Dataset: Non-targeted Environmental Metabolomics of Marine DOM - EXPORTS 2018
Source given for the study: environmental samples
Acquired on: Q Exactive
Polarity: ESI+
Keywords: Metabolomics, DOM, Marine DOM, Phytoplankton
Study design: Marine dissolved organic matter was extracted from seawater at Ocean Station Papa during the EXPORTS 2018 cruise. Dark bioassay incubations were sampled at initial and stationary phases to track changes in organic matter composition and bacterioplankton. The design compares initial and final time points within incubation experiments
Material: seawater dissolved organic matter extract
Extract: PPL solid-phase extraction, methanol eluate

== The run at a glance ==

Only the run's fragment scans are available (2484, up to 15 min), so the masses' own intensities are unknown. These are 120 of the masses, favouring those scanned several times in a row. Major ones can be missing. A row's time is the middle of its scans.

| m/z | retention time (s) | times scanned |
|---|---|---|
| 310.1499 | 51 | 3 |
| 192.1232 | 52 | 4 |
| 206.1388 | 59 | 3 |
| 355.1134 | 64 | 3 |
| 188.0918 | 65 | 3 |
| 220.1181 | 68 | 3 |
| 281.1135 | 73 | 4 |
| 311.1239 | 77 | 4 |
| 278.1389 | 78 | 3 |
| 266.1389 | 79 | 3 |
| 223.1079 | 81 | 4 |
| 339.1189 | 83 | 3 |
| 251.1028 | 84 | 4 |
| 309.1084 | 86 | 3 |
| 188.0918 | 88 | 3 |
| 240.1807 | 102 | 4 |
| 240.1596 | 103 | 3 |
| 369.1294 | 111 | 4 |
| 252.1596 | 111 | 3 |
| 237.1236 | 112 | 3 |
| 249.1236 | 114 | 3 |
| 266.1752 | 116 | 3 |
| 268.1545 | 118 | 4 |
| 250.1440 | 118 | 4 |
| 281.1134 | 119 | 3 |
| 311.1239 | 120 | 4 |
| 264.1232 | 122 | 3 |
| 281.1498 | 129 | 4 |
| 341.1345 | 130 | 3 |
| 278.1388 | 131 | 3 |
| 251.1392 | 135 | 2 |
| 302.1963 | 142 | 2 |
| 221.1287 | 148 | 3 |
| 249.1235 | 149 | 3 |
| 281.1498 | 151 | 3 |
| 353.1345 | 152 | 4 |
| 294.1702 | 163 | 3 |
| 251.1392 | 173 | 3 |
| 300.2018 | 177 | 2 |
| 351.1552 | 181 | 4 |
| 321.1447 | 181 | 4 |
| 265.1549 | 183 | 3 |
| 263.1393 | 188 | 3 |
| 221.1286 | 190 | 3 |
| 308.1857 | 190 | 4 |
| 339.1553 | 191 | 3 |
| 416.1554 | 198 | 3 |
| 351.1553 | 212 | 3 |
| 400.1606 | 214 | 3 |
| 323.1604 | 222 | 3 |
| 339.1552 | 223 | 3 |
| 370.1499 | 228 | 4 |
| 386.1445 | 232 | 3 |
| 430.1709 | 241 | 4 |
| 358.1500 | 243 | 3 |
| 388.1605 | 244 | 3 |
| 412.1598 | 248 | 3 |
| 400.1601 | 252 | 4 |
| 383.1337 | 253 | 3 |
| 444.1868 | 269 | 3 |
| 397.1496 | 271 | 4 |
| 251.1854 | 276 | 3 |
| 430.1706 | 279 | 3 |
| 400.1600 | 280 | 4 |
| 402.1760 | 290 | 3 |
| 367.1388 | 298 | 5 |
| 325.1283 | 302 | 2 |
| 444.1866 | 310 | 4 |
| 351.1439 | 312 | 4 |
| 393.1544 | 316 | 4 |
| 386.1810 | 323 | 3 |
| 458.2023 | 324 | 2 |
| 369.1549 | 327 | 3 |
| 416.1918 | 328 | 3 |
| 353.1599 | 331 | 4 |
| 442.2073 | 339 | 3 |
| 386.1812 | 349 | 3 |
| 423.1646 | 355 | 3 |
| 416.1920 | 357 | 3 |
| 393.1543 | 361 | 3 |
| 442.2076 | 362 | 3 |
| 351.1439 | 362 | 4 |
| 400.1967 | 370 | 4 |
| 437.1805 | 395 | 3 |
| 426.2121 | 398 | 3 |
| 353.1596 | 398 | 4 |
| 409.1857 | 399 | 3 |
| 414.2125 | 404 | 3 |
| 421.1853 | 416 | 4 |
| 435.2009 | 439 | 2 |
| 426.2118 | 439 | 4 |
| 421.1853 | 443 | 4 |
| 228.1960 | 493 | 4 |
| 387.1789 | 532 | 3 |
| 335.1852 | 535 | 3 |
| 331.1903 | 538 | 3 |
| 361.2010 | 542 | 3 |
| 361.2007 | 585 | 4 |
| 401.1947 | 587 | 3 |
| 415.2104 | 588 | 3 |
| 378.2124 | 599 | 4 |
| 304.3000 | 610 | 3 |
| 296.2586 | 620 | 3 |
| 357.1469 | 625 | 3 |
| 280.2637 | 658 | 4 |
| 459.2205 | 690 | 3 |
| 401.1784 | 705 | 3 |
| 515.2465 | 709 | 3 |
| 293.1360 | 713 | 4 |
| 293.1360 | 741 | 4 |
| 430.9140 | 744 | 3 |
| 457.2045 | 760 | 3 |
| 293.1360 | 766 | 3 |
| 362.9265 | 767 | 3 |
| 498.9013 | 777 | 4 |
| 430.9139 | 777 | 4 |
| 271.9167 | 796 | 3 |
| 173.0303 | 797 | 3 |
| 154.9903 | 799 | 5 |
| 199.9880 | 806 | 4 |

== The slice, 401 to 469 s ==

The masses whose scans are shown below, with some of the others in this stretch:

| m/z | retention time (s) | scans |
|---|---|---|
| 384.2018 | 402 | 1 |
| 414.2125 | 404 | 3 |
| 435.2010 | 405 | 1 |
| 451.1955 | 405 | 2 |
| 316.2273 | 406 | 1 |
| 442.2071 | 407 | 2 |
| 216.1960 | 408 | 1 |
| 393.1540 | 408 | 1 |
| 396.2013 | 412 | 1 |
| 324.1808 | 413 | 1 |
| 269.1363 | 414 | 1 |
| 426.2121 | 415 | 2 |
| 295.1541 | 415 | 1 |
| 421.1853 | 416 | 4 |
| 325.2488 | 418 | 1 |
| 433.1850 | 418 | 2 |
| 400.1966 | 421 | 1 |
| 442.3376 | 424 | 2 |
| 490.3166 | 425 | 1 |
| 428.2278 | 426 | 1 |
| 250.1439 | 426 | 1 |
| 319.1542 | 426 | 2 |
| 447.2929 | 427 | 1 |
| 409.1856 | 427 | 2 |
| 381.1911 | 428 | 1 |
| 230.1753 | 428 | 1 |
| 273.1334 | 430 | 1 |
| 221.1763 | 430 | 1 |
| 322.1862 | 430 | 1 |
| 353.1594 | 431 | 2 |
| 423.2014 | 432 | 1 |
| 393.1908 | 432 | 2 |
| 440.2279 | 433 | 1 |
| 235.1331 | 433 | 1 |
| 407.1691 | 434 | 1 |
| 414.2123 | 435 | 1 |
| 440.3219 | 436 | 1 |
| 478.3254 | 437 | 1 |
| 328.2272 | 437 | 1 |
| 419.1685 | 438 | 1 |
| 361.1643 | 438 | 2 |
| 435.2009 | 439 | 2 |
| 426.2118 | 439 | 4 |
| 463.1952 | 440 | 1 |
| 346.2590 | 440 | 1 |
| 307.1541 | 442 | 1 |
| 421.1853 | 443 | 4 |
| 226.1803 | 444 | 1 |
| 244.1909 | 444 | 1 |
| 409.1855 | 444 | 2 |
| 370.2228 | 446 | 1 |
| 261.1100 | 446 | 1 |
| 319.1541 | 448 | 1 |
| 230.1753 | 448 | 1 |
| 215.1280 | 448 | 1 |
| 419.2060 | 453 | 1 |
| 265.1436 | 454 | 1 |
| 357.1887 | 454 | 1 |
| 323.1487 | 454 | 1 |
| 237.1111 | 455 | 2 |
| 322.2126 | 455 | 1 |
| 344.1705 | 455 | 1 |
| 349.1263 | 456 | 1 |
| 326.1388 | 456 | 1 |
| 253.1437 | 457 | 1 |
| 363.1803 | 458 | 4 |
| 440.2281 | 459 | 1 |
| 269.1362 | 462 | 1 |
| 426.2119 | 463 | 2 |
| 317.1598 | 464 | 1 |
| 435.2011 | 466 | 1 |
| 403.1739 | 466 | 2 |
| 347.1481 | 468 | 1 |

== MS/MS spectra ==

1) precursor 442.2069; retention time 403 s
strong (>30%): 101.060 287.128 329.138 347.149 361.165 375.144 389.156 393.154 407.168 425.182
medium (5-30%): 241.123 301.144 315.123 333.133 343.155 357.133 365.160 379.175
C21H32NO9+; most likely C21H28O9 as [M+NH4]+. No structure assigned.
Peak formulas, by exact mass: 101.060: C5H9O2+; 241.123: C16H17O2+; 301.144: C18H21O4+; 315.123: C18H19O5+; 329.138: C19H21O5+; 333.133: C18H21O6+; 343.155: C20H23O5+; 347.149: C19H23O6+; 357.133: C20H21O6+; 361.165: C20H25O6+; 365.160: C19H25O7+ (loss of C2H7NO2); 375.144: C20H23O7+; 379.175: C20H27O7+ (loss of CH5NO2); 393.154: C20H25O8+; 425.182: C21H29O9+ (loss of NH3)

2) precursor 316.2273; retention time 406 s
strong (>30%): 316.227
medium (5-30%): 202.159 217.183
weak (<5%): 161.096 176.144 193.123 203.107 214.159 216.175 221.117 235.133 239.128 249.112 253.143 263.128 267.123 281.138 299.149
C20H30NO2+; most likely C20H29NO2 as [M+H]+. No structure assigned.
Peak formulas, by exact mass: 161.096: C11H13O+; 176.144: C12H18N+; 193.123: C12H17O2+; 202.159: C14H20N+; 203.107: C13H15O2+; 214.159: C15H20N+; 216.175: C15H22N+; 217.183: C15H23N+•; 316.227: C20H30NO2+ (precursor)

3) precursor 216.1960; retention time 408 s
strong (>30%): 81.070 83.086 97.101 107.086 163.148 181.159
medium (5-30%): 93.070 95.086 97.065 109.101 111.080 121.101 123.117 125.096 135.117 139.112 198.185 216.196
Composition C12H26NO2+; not identified further.
Peak formulas, by exact mass: 81.070: C6H9+; 83.086: C6H11+; 93.070: C7H9+; 95.086: C7H11+; 97.065: C6H9O+; 97.101: C7H13+; 107.086: C8H11+; 109.101: C8H13+; 111.080: C7H11O+; 121.101: C9H13+; 123.117: C9H15+; 135.117: C10H15+; 139.112: C9H15O+; 163.148: C12H19+ (loss of 2 H2O + NH3); 181.159: C12H21O+ (loss of H2O + NH3); 198.185: C12H24NO+ (loss of H2O); 216.196: C12H26NO2+ (precursor)

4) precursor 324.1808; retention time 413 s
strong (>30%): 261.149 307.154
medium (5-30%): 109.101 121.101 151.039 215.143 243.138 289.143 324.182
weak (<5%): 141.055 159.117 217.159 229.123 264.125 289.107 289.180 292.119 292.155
C17H26NO5+; most likely C17H22O5 as [M+NH4]+. No structure assigned.
Peak formulas, by exact mass: 109.101: C8H13+; 121.101: C9H13+; 151.039: C8H7O3+; 215.143: C15H19O+; 217.159: C15H21O+; 243.138: C16H19O2+; 261.149: C16H21O3+ (loss of CH5NO2); 289.143: C17H21O4+ (loss of H2O + NH3); 307.154: C17H23O5+ (loss of NH3); 324.182: C17H26NO5+ (precursor)

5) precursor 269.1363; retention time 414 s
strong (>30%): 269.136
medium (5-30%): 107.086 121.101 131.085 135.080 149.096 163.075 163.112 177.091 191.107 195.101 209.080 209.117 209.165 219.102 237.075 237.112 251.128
Composition C12H22NaO5+; not identified further. Another ion of the same compound would help confirm this.
Peak formulas, by exact mass: 107.086: C8H11+; 121.101: C9H13+; 131.085: C10H11+; 135.080: C9H11O+; 149.096: C10H13O+; 163.075: C10H11O2+; 163.112: C11H15O+; 177.091: C11H13O2+; 191.107: C12H15O2+; 195.101: C11H15O3+; 209.117: C12H17O3+; 269.136: C12H22NaO5+ (precursor)

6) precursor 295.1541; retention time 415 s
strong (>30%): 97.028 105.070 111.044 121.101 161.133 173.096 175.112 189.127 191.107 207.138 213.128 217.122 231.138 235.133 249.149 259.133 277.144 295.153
C16H23O5+; most likely C16H22O5 as [M+H]+. No structure assigned.
Peak formulas, by exact mass: 97.028: C5H5O2+; 105.070: C8H9+; 111.044: C6H7O2+; 121.101: C9H13+; 161.133: C12H17+; 173.096: C12H13O+; 175.112: C12H15O+; 189.127: C13H17O+; 191.107: C12H15O2+; 207.138: C13H19O2+ (loss of C3H4O3); 213.128: C15H17O+; 217.122: C14H17O2+ (loss of C2H6O3); 231.138: C15H19O2+ (loss of CH2O2 + H2O); 235.133: C14H19O3+ (loss of C2H4O2); 249.149: C15H21O3+ (loss of CH2O2); 259.133: C16H19O3+ (loss of 2 H2O); 277.144: C16H21O4+ (loss of H2O); 295.153: C16H23O5+ (precursor)

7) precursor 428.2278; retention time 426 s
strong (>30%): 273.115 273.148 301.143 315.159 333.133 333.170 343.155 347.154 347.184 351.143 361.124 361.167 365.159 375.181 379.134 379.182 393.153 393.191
Composition C21H34NO8+; not identified further. Another ion of the same compound would help confirm this.
Peak formulas, by exact mass: 301.143: C18H21O4+; 315.159: C19H23O4+; 333.133: C18H21O6+; 333.170: C19H25O5+; 343.155: C20H23O5+; 351.143: C18H23O7+; 365.159: C19H25O7+; 375.181: C21H27O6+ (loss of 2 H2O + NH3); 393.191: C21H29O7+ (loss of H2O + NH3)

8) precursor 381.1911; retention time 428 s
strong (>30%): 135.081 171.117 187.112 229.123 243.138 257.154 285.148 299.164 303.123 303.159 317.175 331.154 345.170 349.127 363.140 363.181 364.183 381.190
C20H29O7+; most likely C20H28O7 as [M+H]+. No structure assigned.
Peak formulas, by exact mass: 135.081: C9H11O+; 171.117: C13H15+; 187.112: C13H15O+; 229.123: C15H17O2+; 243.138: C16H19O2+; 257.154: C17H21O2+; 285.148: C18H21O3+; 299.164: C19H23O3+; 303.123: C17H19O5+; 303.159: C18H23O4+ (loss of C2H6O3); 317.175: C19H25O4+ (loss of CH2O2 + H2O); 331.154: C19H23O5+; 345.170: C20H25O5+ (loss of 2 H2O); 363.181: C20H27O6+ (loss of H2O); 381.190: C20H29O7+ (precursor)

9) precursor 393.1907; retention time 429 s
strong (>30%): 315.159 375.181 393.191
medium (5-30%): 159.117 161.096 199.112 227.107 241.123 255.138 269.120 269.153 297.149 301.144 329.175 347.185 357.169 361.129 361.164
Composition C21H29O7+; not identified further.
Peak formulas, by exact mass: 159.117: C12H15+; 161.096: C11H13O+; 199.112: C14H15O+; 227.107: C15H15O2+; 241.123: C16H17O2+; 255.138: C17H19O2+; 269.153: C18H21O2+; 297.149: C19H21O3+; 301.144: C18H21O4+ (loss of C3H8O3); 315.159: C19H23O4+ (loss of C2H6O3); 329.175: C20H25O4+ (loss of CH2O2 + H2O); 347.185: C20H27O5+ (loss of CH2O2); 357.169: C21H25O5+ (loss of 2 H2O); 361.164: C20H25O6+ (loss of CH4O); 375.181: C21H27O6+ (loss of H2O); 393.191: C21H29O7+ (precursor)

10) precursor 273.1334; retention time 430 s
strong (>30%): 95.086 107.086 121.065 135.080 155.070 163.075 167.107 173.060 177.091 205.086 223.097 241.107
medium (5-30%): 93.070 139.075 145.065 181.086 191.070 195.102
Composition C13H21O6+; not identified further.
Peak formulas, by exact mass: 93.070: C7H9+; 95.086: C7H11+; 107.086: C8H11+; 121.065: C8H9O+; 135.080: C9H11O+; 139.075: C8H11O2+; 145.065: C10H9O+; 155.070: C8H11O3+; 163.075: C10H11O2+; 167.107: C10H15O2+; 173.060: C11H9O2+; 177.091: C11H13O2+; 181.086: C10H13O3+ (loss of C3H8O3); 191.070: C11H11O3+; 195.102: C11H15O3+ (loss of C2H6O3); 205.086: C12H13O3+; 223.097: C12H15O4+; 241.107: C12H17O5+ (loss of CH4O)

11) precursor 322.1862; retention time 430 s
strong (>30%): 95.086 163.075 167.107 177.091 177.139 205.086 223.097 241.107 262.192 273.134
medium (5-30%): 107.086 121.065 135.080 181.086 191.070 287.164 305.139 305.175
C14H28NO7+; most likely C14H24O7 as [M+NH4]+. No structure assigned.
Peak formulas, by exact mass: 95.086: C7H11+; 107.086: C8H11+; 121.065: C8H9O+; 135.080: C9H11O+; 163.075: C10H11O2+; 167.107: C10H15O2+; 177.091: C11H13O2+; 191.070: C11H11O3+; 205.086: C12H13O3+; 223.097: C12H15O4+; 241.107: C12H17O5+; 273.134: C13H21O6+

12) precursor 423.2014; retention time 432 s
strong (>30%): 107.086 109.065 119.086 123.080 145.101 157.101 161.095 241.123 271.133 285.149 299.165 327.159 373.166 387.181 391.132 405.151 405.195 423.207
C22H31O8+; most likely C22H30O8 as [M+H]+. No structure assigned.
Peak formulas, by exact mass: 107.086: C8H11+; 109.065: C7H9O+; 119.086: C9H11+; 123.080: C8H11O+; 145.101: C11H13+; 157.101: C12H13+; 161.095: C11H13O+; 241.123: C16H17O2+; 271.133: C17H19O3+; 285.149: C18H21O3+; 299.165: C19H23O3+; 327.159: C20H23O4+; 373.166: C21H25O6+; 387.181: C22H27O6+ (loss of 2 H2O)

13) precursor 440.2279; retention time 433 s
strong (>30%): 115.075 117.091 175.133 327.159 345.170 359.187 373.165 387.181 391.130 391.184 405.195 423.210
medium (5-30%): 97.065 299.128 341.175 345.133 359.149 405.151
Appears at about the same time as scan 12, and the two masses fit one molecule, C22H30O8, as [M+H]+ there and [M+NH4]+ here. The ion is then C22H34NO8+.
Peak formulas, by exact mass: 97.065: C6H9O+; 115.075: C6H11O2+; 117.091: C6H13O2+; 175.133: C9H19O3+; 327.159: C20H23O4+; 341.175: C21H25O4+; 345.133: C19H21O6+; 345.170: C20H25O5+; 359.149: C20H23O6+; 373.165: C21H25O6+; 387.181: C22H27O6+ (loss of 2 H2O + NH3)

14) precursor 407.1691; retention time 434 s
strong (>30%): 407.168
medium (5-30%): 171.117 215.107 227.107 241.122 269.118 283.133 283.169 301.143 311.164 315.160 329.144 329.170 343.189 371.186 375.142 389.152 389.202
Composition C21H27O8+; not identified further. A better scan would help confirm this.
Peak formulas, by exact mass: 171.117: C13H15+; 215.107: C14H15O2+; 227.107: C15H15O2+; 241.122: C16H17O2+; 269.118: C17H17O3+; 283.133: C18H19O3+; 283.169: C19H23O2+; 301.143: C18H21O4+; 311.164: C20H23O3+ (loss of CH4O5); 315.160: C19H23O4+ (loss of C2H4O4); 407.168: C21H27O8+ (precursor)

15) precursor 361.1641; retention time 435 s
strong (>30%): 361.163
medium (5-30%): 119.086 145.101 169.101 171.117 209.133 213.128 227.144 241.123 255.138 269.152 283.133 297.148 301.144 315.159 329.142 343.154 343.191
Composition C20H25O6+; not identified further.
Peak formulas, by exact mass: 119.086: C9H11+; 145.101: C11H13+; 169.101: C13H13+; 171.117: C13H15+; 209.133: C16H17+; 213.128: C15H17O+; 227.144: C16H19O+; 241.123: C16H17O2+; 255.138: C17H19O2+; 283.133: C18H19O3+ (loss of C2H6O3); 297.148: C19H21O3+ (loss of CH2O2 + H2O); 301.144: C18H21O4+ (loss of C2H4O2); 315.159: C19H23O4+ (loss of CH2O2); 343.154: C20H23O5+ (loss of H2O); 361.163: C20H25O6+ (precursor)

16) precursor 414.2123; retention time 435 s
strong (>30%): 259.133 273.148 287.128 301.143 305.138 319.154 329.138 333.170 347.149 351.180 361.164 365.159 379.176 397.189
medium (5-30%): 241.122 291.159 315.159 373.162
C20H32NO8+; most likely C20H28O8 as [M+NH4]+. No structure assigned.
Peak formulas, by exact mass: 273.148: C17H21O3+; 287.128: C17H19O4+; 291.159: C17H23O4+; 301.143: C18H21O4+; 305.138: C17H21O5+; 315.159: C19H23O4+; 319.154: C18H23O5+; 329.138: C19H21O5+; 333.170: C19H25O5+; 347.149: C19H23O6+; 351.180: C19H27O6+ (loss of CH5NO2); 361.164: C20H25O6+ (loss of 2 H2O + NH3); 365.159: C19H25O7+; 379.176: C20H27O7+ (loss of H2O + NH3)

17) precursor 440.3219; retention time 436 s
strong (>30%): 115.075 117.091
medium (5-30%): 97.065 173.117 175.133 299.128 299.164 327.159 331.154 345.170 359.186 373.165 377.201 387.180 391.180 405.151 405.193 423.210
C21H46NO8+; most likely C21H42O8 as [M+NH4]+. No structure assigned. Class: Organooxygen compounds.
Peak formulas, by exact mass: 97.065: C6H9O+; 115.075: C6H11O2+; 117.091: C6H13O2+; 173.117: C9H17O3+; 175.133: C9H19O3+

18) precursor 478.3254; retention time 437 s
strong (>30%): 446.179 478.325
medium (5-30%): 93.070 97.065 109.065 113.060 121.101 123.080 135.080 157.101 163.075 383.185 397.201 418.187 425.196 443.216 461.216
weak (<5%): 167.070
Composition C24H45N3NaO5+; not identified further. Another ion of the same compound would help confirm this.

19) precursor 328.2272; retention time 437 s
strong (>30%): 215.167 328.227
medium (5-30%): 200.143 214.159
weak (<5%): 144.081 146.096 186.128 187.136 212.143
Composition C21H30NO2+; not identified further.
Peak formulas, by exact mass: 144.081: C10H10N+; 200.143: C14H18N+; 214.159: C15H20N+; 215.167: C15H21N+•; 328.227: C21H30NO2+ (precursor)

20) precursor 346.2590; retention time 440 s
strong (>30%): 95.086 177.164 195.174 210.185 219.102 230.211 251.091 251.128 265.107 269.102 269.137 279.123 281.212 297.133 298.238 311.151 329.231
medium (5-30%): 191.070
Best ion formula, uncertain: C18H36NO5+.
Peak formulas, by exact mass: 95.086: C7H11+; 177.164: C13H21+; 195.174: C13H23O+; 210.185: C13H24NO+; 230.211: C13H28NO2+; 281.212: C17H29O3+; 298.238: C17H32NO3+ (loss of CH4O2)

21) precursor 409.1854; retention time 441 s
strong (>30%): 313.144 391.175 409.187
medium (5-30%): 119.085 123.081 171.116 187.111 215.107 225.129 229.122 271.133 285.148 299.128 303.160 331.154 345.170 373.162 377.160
Composition C21H29O8+; not identified further.
Peak formulas, by exact mass: 119.085: C9H11+; 123.081: C8H11O+; 171.116: C13H15+; 187.111: C13H15O+; 215.107: C14H15O2+; 229.122: C15H17O2+; 271.133: C17H19O3+; 285.148: C18H21O3+; 299.128: C18H19O4+; 303.160: C18H23O4+; 313.144: C19H21O4+; 331.154: C19H23O5+ (loss of C2H6O3); 345.170: C20H25O5+ (loss of CH2O2 + H2O); 377.160: C20H25O7+ (loss of CH4O); 391.175: C21H27O7+ (loss of H2O); 409.187: C21H29O8+ (precursor)

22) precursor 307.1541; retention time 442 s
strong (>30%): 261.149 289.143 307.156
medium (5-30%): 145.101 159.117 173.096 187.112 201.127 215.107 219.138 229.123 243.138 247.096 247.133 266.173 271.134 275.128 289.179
Composition C17H23O5+; not identified further.
Peak formulas, by exact mass: 145.101: C11H13+; 159.117: C12H15+; 173.096: C12H13O+; 187.112: C13H15O+; 201.127: C14H17O+; 215.107: C14H15O2+ (loss of C3H8O3); 219.138: C14H19O2+ (loss of C3H4O3); 229.123: C15H17O2+ (loss of C2H6O3); 243.138: C16H19O2+ (loss of CH2O2 + H2O); 247.096: C14H15O4+ (loss of C3H8O); 247.133: C15H19O3+ (loss of C2H4O2); 261.149: C16H21O3+ (loss of CH2O2); 275.128: C16H19O4+ (loss of CH4O); 289.143: C17H21O4+ (loss of H2O); 307.156: C17H23O5+ (precursor)

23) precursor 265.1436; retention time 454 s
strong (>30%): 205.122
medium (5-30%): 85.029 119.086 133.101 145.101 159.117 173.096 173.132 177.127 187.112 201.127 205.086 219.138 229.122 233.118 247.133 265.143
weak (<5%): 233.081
Composition C15H21O4+; not identified further.
Peak formulas, by exact mass: 85.029: C4H5O2+; 119.086: C9H11+; 133.101: C10H13+; 145.101: C11H13+; 159.117: C12H15+; 173.096: C12H13O+ (loss of C3H8O3); 173.132: C13H17+ (loss of C2H4O4); 177.127: C12H17O+ (loss of C3H4O3); 187.112: C13H15O+ (loss of C2H6O3); 201.127: C14H17O+ (loss of CH2O2 + H2O); 205.086: C12H13O3+ (loss of C3H8O); 205.122: C13H17O2+ (loss of C2H4O2); 219.138: C14H19O2+ (loss of CH2O2); 229.122: C15H17O2+ (loss of 2 H2O); 233.118: C14H17O3+ (loss of CH4O); 247.133: C15H19O3+ (loss of H2O); 265.143: C15H21O4+ (precursor)

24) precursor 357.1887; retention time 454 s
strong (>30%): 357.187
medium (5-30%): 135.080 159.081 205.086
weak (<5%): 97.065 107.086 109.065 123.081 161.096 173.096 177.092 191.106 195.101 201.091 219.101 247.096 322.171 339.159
[M+Na]+ of C16H30O7; a weak lead is O=C(O)CCCCCCCCC(=O)OCCOCCOCCO or something close to it. Another ion of the same compound would help confirm this.
Peak formulas, by exact mass: 97.065: C6H9O+; 107.086: C8H11+; 109.065: C7H9O+; 123.081: C8H11O+; 135.080: C9H11O+; 159.081: C11H11O+; 161.096: C11H13O+; 173.096: C12H13O+; 177.092: C11H13O2+; 191.106: C12H15O2+; 195.101: C11H15O3+; 201.091: C13H13O2+; 219.101: C13H15O3+; 357.187: C16H30NaO7+ (precursor)

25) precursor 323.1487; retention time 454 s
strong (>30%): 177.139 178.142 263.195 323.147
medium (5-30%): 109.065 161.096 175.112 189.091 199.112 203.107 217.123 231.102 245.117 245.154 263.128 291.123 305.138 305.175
Precursor loses H2O to 305.138, CH4O to 291.123, C2H4O2 to 263.128, C6H10O5 to 161.096. By mass alone: 109.065 C7H9O+. No confident formula. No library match.

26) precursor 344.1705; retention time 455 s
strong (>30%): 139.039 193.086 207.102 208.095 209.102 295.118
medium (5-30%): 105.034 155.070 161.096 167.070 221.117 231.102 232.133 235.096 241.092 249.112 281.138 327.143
C16H26NO7+; most likely C16H22O7 as [M+NH4]+. No structure assigned.
Peak formulas, by exact mass: 105.034: C7H5O+; 139.039: C7H7O3+; 155.070: C8H11O3+; 161.096: C11H13O+; 167.070: C9H11O3+; 193.086: C11H13O3+; 207.102: C12H15O3+; 209.102: C8H17O6+; 221.117: C13H17O3+; 231.102: C14H15O3+; 232.133: C14H18NO2+; 235.096: C13H15O4+; 249.112: C14H17O4+; 295.118: C15H19O6+; 327.143: C16H23O7+ (loss of NH3)

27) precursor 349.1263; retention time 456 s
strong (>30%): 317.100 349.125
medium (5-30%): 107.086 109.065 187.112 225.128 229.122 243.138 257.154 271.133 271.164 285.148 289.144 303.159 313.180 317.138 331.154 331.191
Elutes with scan 26, and together they fit one molecule, C16H22O7, as [M+NH4]+ there and [M+Na]+ here. So this ion is probably C16H22NaO7+.
Peak formulas, by exact mass: 107.086: C8H11+; 109.065: C7H9O+; 187.112: C13H15O+; 229.122: C15H17O2+; 317.100: C15H18NaO6+ (loss of CH4O); 349.125: C16H22NaO7+ (precursor)

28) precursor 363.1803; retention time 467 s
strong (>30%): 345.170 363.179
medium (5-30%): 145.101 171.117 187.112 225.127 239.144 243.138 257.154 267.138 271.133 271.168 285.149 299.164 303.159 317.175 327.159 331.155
Composition C20H27O6+; not identified further.
Peak formulas, by exact mass: 145.101: C11H13+; 171.117: C13H15+; 187.112: C13H15O+; 225.127: C16H17O+; 239.144: C17H19O+; 243.138: C16H19O2+; 257.154: C17H21O2+; 267.138: C18H19O2+; 271.133: C17H19O3+ (loss of C3H8O3); 285.149: C18H21O3+ (loss of C2H6O3); 299.164: C19H23O3+ (loss of CH2O2 + H2O); 303.159: C18H23O4+ (loss of C2H4O2); 317.175: C19H25O4+ (loss of CH2O2); 327.159: C20H23O4+ (loss of 2 H2O); 331.155: C19H23O5+ (loss of CH4O); 345.170: C20H25O5+ (loss of H2O); 363.179: C20H27O6+ (precursor)

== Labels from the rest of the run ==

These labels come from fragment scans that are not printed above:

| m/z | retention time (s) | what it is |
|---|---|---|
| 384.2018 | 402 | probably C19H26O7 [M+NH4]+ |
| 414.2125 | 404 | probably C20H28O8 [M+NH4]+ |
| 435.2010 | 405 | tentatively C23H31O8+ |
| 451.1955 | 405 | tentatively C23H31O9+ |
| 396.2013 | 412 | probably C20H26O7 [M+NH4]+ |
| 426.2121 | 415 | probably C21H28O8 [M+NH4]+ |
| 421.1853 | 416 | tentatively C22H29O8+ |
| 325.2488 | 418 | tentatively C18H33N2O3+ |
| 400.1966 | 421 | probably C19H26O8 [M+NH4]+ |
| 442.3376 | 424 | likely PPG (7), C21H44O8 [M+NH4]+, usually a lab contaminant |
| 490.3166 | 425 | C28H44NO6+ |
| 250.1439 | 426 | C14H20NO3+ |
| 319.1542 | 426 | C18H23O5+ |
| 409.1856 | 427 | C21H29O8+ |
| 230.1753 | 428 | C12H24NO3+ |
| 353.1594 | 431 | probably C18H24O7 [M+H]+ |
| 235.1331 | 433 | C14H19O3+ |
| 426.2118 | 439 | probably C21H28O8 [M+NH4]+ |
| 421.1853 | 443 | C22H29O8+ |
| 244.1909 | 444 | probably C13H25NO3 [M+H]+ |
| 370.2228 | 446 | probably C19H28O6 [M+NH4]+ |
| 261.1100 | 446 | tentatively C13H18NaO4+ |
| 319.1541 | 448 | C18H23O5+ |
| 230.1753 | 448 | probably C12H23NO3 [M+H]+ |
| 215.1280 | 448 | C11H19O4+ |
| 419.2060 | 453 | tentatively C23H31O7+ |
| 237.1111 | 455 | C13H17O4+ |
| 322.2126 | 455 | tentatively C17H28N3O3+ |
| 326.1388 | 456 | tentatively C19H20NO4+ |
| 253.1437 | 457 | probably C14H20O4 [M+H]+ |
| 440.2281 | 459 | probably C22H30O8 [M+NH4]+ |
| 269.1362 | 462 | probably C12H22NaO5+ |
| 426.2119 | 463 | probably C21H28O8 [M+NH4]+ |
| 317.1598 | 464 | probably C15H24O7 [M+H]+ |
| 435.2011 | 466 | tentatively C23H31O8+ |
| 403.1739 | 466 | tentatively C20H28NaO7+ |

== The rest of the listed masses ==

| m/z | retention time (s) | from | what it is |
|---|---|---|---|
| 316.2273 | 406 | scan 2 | probably C20H29NO2 [M+H]+ |
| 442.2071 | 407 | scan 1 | probably C21H28O9 [M+NH4]+ |
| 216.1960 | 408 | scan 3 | C12H26NO2+ |
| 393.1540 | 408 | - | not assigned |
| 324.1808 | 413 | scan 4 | probably C17H22O5 [M+NH4]+ |
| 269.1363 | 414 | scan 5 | probably C12H22NaO5+ |
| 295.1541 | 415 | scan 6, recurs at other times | probably C16H22O5 [M+H]+ (perhaps background, or a peak's tail) |
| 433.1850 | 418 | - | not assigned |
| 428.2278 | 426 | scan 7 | probably C21H34NO8+ |
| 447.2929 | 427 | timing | probably [M+Na]+ of the molecule that gives 442.3376 (likely PPG (7)), usually a lab contaminant |
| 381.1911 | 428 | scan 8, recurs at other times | probably C20H28O7 [M+H]+ (perhaps background, or a peak's tail) |
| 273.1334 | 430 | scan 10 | C13H21O6+ |
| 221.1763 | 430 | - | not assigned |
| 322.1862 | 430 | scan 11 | probably C14H24O7 [M+NH4]+ |
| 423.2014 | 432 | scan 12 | probably C22H30O8 [M+H]+ |
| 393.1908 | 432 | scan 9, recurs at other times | C21H29O7+ (perhaps background, or a peak's tail) |
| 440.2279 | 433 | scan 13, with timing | probably [M+NH4]+ of the molecule that gives 423.2014 (C22H30O8) |
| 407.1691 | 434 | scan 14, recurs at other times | probably C21H27O8+ (perhaps background, or a peak's tail) |
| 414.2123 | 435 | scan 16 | probably C20H28O8 [M+NH4]+ |
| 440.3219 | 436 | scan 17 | probably C21H42O8 [M+NH4]+ |
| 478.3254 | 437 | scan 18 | probably C24H45N3NaO5+ |
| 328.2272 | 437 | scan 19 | C21H30NO2+ |
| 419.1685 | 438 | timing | probably [M+Na]+ of the molecule that gives 414.2123 (C20H28O8) |
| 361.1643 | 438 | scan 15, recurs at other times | C20H25O6+ (perhaps background, or a peak's tail) |
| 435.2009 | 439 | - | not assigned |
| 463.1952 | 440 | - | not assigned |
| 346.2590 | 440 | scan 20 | tentatively C18H36NO5+ |
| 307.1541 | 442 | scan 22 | C17H23O5+ |
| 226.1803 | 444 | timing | probably [M+H-H2O]+ of the molecule that gives 244.1909 (C13H25NO3) |
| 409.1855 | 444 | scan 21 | C21H29O8+ |
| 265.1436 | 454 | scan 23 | C15H21O4+ |
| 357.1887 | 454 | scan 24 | tentatively O=C(O)CCCCCCCCC(=O)OCCOCCOCCO or an isomer, C16H30O7 [M+Na]+, usually a lab contaminant |
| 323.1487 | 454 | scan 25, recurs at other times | not assigned (perhaps background, or a peak's tail) |
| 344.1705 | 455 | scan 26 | probably C16H22O7 [M+NH4]+ |
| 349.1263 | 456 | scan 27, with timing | probably [M+Na]+ of the molecule that gives 344.1705 (C16H22O7) |
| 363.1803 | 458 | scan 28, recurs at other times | C20H27O6+ (perhaps background, or a peak's tail) |
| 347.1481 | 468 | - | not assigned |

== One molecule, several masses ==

- At 424 s, 2 masses probably come from one molecule, likely PPG (7) (C21H44O8), usually a lab contaminant: 442.3376 [M+NH4]+ and 447.2929 [M+Na]+.
- At 432 s, 2 masses probably come from one molecule, C22H30O8: 423.2014 [M+H]+ and 440.2279 [M+NH4]+.
- At 435 s, 2 masses probably come from one molecule, C20H28O8: 414.2123 [M+NH4]+ and 419.1685 [M+Na]+.
- At 444 s, 2 masses probably come from one molecule, C13H25NO3: 244.1909 [M+H]+ and 226.1803 [M+H-H2O]+.
- At 455 s, 2 masses probably come from one molecule, C16H22O7: 344.1705 [M+NH4]+ and 349.1263 [M+Na]+.